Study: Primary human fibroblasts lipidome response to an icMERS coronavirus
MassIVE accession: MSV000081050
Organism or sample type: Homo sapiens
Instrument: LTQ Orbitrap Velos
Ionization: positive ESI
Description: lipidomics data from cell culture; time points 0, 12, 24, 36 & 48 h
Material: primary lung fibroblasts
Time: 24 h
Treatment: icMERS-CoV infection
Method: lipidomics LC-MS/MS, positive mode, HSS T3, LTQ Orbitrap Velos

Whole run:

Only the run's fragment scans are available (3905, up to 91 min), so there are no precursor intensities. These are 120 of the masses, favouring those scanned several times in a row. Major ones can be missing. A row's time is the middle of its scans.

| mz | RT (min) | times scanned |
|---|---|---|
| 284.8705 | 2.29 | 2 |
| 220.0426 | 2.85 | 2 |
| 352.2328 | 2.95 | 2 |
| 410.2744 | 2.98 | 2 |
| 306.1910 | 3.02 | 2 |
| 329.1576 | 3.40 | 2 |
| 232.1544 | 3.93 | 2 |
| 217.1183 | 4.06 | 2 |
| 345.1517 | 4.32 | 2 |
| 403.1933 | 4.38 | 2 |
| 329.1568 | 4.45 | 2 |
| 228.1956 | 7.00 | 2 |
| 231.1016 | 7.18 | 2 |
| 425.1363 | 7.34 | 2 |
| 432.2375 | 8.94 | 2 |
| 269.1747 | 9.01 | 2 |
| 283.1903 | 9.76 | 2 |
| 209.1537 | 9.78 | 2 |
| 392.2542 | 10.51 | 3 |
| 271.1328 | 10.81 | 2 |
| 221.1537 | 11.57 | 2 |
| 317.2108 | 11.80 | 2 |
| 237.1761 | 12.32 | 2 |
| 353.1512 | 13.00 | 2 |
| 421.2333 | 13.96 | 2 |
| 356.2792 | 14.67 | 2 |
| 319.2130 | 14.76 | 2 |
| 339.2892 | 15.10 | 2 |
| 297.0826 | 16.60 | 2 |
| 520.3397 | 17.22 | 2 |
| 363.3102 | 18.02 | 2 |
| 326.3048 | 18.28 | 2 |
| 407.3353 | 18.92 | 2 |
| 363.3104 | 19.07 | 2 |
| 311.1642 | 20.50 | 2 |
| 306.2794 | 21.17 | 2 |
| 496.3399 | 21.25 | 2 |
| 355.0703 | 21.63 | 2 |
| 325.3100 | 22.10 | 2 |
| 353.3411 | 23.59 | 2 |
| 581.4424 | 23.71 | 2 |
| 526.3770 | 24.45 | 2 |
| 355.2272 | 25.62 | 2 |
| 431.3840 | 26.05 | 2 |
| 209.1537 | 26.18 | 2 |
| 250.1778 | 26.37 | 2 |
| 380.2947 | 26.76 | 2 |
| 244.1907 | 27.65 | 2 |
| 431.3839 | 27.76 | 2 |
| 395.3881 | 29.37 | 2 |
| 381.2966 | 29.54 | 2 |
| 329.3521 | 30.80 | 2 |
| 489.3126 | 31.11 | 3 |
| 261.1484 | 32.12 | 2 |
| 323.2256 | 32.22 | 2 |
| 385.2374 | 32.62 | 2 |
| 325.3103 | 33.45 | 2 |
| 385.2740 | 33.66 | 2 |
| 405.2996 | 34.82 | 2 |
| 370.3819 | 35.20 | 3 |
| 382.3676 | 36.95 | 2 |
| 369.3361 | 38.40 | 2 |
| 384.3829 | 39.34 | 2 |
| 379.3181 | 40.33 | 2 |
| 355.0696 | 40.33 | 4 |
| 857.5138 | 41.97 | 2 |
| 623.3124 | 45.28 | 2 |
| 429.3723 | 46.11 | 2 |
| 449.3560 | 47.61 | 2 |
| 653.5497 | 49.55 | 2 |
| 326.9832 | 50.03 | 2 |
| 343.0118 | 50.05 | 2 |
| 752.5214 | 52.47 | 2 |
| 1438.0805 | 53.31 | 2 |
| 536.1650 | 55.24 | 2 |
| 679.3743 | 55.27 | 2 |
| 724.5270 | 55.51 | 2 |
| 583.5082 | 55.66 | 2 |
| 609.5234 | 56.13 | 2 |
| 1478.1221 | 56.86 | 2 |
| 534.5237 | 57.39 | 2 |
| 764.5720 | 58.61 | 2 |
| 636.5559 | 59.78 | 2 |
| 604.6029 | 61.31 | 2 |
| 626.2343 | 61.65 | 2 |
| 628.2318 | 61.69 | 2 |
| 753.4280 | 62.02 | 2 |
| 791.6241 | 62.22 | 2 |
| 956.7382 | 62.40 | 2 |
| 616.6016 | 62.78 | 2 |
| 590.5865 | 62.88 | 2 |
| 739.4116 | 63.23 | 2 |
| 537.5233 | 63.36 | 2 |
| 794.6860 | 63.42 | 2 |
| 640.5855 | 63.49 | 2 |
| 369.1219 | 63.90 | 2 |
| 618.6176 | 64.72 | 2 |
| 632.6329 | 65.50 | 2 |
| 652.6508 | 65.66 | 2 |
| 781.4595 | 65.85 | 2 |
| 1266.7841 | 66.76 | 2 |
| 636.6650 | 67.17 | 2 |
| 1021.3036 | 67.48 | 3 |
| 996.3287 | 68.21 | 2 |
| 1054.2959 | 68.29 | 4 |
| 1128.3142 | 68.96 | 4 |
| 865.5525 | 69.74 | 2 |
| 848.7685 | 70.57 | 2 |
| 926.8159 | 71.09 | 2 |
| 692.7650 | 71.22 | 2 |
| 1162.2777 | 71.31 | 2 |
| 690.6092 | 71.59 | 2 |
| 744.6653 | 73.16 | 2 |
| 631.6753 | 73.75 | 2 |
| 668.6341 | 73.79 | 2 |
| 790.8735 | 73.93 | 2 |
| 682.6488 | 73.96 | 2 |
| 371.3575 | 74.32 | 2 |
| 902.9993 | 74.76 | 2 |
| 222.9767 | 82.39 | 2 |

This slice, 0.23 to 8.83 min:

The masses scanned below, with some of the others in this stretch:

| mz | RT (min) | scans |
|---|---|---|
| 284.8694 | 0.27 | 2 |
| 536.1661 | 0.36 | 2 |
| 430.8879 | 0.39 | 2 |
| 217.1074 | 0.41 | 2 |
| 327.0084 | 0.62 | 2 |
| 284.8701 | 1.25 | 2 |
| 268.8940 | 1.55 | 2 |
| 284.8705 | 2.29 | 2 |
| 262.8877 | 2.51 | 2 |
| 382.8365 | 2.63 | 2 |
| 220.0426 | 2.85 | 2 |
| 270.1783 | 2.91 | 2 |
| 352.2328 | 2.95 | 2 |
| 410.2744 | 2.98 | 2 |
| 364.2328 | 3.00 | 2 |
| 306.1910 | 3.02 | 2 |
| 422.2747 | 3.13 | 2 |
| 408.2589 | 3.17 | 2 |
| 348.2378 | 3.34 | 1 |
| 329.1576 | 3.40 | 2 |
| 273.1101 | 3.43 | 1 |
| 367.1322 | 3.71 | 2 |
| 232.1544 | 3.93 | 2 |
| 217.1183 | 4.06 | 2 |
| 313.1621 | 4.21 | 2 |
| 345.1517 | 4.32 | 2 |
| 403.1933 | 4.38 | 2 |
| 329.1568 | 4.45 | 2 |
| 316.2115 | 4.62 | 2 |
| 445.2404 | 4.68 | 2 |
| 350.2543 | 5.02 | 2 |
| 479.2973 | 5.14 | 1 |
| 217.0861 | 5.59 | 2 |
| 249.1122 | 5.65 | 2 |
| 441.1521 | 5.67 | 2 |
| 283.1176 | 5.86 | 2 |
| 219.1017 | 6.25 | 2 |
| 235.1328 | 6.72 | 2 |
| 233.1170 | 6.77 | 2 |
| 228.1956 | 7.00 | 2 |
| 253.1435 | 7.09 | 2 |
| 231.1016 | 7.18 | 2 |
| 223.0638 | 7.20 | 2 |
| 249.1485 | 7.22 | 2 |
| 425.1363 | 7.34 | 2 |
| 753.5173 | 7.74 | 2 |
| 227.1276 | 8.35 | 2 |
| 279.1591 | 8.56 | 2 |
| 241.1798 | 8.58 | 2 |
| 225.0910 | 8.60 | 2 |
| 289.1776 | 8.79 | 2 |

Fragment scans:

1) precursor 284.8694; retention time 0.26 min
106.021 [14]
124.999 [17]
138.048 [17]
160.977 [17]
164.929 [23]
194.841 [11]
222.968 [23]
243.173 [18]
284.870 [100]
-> Reads as inorganic or metal-containing ion. This scan alone may not settle the call. Confidence 0.73.

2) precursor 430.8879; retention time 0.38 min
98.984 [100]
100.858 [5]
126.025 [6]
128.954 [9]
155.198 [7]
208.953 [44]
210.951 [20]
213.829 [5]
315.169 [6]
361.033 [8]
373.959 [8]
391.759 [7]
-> Reads as inorganic or metal-containing ion. Confidence 0.80.

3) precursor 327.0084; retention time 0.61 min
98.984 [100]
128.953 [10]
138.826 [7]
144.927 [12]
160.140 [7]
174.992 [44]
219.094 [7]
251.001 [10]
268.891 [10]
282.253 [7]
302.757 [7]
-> Tentatively Tris(1-chloro-2-propyl)phosphate, CC(CCl)OP(=O)(OC(C)CCl)OC(C)CCl (C9H18Cl3O4P, [M+H]+). Confidence 0.57.
Ranked candidates for C9H18Cl3O4P [M+H]+:
Tris(1-chloro-2-propyl)phosphate, CC(CCl)OP(=O)(OC(C)CCl)OC(C)CCl 57%
Tris(2-chloropropyl) phosphate, CC(Cl)COP(=O)(OCC(C)Cl)OCC(C)Cl 27%
none of these 16%

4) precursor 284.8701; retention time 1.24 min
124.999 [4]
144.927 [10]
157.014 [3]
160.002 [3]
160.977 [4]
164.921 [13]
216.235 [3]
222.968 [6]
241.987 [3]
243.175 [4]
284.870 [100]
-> Reads as inorganic or metal-containing ion. This scan alone may not settle the call. Confidence 0.78.

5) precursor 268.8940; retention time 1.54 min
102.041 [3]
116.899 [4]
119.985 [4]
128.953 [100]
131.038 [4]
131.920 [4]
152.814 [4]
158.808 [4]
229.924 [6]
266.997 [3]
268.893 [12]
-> Reads as inorganic or metal-containing ion. Confidence 0.65.

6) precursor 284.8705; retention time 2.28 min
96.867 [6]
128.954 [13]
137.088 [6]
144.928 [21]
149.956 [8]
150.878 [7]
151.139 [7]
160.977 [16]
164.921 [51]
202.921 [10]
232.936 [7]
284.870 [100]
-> Reads as inorganic or metal-containing ion. Confidence 0.80.

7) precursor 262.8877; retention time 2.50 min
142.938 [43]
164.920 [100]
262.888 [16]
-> Reads as inorganic or metal-containing ion. Confidence 0.65.

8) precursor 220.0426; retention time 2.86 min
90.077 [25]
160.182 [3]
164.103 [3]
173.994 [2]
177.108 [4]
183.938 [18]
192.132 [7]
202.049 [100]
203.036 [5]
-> Tentative composition C11H10NO2S+. This scan alone may not settle the call. Much of the strong signal is not assigned to this ion.

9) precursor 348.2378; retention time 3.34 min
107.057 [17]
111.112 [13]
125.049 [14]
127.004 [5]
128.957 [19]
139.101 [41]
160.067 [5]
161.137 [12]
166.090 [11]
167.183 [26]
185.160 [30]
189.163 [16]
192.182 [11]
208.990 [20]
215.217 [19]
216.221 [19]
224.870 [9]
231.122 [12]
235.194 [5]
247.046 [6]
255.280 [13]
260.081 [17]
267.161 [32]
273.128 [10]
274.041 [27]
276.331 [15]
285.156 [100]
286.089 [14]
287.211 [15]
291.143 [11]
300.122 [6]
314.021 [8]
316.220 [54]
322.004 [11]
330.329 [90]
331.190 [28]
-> Tentative composition C17H34NO6+. Much of the strong signal is not assigned to this ion.

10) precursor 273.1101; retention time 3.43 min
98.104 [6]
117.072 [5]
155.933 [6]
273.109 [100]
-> The ion is C14H18NaO4+. This ion alone may not settle the call.

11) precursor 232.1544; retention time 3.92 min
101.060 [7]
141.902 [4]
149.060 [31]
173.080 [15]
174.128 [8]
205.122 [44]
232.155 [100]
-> Tentative composition C11H22NO4+. This scan alone may not settle the call.

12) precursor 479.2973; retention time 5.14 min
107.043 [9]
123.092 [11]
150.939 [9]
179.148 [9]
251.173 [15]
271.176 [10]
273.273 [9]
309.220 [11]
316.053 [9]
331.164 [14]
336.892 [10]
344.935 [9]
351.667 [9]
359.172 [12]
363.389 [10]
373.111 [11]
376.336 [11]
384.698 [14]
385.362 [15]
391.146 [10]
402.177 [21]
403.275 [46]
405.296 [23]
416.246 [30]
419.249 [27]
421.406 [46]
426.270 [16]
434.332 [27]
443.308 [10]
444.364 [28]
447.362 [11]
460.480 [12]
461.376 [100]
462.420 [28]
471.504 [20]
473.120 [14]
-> Neutral losses: C2H2O3 to 405.296. Low-mass fragments fit 123.092 C7H11N2+. Formula: undetermined. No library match.

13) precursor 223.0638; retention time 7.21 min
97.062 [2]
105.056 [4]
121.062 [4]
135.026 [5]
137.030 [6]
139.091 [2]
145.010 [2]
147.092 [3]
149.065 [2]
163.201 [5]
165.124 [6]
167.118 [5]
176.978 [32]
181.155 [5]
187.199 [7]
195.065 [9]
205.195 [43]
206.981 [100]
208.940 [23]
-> Reads as siloxane background ion. This scan alone may not settle the call. Confidence 0.93.

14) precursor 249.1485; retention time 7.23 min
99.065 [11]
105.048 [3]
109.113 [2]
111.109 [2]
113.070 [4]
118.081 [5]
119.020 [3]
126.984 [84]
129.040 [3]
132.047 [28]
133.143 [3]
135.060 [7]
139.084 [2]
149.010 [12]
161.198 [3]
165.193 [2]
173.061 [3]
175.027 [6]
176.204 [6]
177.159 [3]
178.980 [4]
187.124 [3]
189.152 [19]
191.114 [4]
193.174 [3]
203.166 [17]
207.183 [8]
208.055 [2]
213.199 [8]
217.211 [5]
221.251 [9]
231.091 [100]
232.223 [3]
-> The ion is C15H21O3+. This scan alone may not settle the call. Much of the strong signal is not assigned to this ion.

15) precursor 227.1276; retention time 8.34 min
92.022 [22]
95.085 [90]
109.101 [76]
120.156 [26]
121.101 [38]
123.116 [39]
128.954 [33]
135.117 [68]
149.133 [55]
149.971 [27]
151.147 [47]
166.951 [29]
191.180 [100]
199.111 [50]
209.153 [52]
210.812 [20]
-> Tentative composition C12H19O4+. This scan alone may not settle the call.

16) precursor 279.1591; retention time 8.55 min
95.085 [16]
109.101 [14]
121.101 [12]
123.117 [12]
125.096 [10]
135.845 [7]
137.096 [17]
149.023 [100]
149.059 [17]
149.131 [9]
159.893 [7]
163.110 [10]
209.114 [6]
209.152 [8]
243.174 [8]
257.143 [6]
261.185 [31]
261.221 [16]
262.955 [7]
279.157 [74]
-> Ion C16H23O4+, likely [M+H]+ of C16H22O4; structure open. Confidence 0.86.
Ranked candidates for C16H22O4 [M+H]+:
Dibutyl phthalate, CCCCOC(=O)c1ccccc1C(=O)OCCCC 14%
Diisobutyl phthalate, CC(C)COC(=O)c1ccccc1C(=O)OCC(C)C 4%
none of these 82%
Assigned peaks:
95.085 C7H11+
109.101 C8H13+
121.101 C9H13+
123.117 C9H15+
125.096 C8H13O+
137.096 C9H13O+
149.023 C8H5O3+
149.059 C9H9O2+
279.157 precursor

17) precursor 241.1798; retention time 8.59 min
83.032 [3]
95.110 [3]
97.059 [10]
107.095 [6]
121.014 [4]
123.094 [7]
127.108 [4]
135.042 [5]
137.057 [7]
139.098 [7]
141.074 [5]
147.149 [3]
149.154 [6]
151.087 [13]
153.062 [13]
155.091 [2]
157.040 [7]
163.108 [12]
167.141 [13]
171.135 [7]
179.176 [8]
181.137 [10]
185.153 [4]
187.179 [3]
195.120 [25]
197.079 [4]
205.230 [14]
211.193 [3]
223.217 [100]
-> The ion is C14H25O3+. This scan alone may not settle the call. Much of the strong signal is not assigned to this ion.

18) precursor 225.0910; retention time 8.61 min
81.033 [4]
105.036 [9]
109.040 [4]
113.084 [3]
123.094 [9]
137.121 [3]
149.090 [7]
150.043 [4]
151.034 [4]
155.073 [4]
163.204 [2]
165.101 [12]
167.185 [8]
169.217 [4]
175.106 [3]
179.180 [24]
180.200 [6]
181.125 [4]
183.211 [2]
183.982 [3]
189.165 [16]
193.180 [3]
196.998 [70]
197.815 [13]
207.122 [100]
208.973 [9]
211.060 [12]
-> The ion is C15H13O2+. This scan alone may not settle the call. Much of the strong signal is not assigned to this ion.

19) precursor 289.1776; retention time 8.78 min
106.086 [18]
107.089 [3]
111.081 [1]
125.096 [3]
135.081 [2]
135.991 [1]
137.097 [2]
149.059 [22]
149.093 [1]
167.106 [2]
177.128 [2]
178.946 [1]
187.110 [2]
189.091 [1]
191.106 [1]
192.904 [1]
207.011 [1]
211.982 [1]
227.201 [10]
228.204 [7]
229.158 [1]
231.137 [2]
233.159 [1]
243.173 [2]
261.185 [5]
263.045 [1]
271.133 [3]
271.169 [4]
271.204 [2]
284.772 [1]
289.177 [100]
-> Neutral losses: CH2O2 to 243.173. Low-mass fragments fit 137.097 C9H13O+, 135.081 C9H11O+, 125.096 C8H13O+, 111.081 C7H11O+. Formula: undetermined. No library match.

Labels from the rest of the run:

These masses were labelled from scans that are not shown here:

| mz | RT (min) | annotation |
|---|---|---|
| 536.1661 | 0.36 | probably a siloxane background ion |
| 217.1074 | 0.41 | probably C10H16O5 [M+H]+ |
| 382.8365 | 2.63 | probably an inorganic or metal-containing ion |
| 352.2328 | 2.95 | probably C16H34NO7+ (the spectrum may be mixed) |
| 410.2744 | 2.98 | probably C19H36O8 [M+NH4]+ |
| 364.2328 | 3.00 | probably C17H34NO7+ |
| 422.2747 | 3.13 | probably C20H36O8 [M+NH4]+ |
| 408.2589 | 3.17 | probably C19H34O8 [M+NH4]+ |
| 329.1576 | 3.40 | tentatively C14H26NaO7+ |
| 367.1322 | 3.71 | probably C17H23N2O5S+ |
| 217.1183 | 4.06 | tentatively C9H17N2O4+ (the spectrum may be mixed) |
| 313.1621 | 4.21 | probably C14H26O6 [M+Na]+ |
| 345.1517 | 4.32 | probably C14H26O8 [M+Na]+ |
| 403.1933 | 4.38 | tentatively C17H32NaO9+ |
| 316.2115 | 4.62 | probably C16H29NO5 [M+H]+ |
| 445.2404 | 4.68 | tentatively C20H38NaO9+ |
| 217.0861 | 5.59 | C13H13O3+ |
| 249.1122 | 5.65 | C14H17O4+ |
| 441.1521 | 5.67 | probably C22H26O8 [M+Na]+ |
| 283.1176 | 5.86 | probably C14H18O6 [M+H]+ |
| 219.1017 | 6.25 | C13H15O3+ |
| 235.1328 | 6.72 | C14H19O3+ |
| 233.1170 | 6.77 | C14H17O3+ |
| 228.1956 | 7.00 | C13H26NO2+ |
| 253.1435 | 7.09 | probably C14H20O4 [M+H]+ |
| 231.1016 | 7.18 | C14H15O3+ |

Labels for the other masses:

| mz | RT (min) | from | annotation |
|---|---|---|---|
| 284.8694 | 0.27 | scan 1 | probably an inorganic or metal-containing ion |
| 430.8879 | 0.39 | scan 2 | probably an inorganic or metal-containing ion |
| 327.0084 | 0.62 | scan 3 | tentatively Tris(1-chloro-2-propyl)phosphate, C9H18Cl3O4P [M+H]+, usually a lab contaminant |
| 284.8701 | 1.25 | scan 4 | probably an inorganic or metal-containing ion |
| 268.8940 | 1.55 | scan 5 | probably an inorganic or metal-containing ion |
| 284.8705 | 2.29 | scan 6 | probably an inorganic or metal-containing ion |
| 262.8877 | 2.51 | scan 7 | probably an inorganic or metal-containing ion |
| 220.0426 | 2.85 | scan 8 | tentatively C11H10NO2S+ (the spectrum may be mixed) |
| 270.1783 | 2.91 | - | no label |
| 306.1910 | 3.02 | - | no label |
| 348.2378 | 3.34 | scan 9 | tentatively C17H34NO6+ (the spectrum may be mixed) |
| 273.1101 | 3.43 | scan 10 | probably C14H18NaO4+ |
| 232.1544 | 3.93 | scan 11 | tentatively C11H22NO4+ |
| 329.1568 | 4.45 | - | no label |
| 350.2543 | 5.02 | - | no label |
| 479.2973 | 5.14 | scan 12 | no label |
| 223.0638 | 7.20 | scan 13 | probably a siloxane background ion |
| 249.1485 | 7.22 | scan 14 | probably C15H21O3+ (the spectrum may be mixed) |
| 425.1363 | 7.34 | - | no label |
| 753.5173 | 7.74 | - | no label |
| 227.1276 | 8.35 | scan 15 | tentatively C12H19O4+ |
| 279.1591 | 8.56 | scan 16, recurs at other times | probably C16H22O4 [M+H]+ (perhaps background, or a peak's tail) |
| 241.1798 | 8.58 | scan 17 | probably C14H25O3+ (the spectrum may be mixed) |
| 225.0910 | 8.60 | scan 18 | probably C15H13O2+ (the spectrum may be mixed) |
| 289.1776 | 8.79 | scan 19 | no label |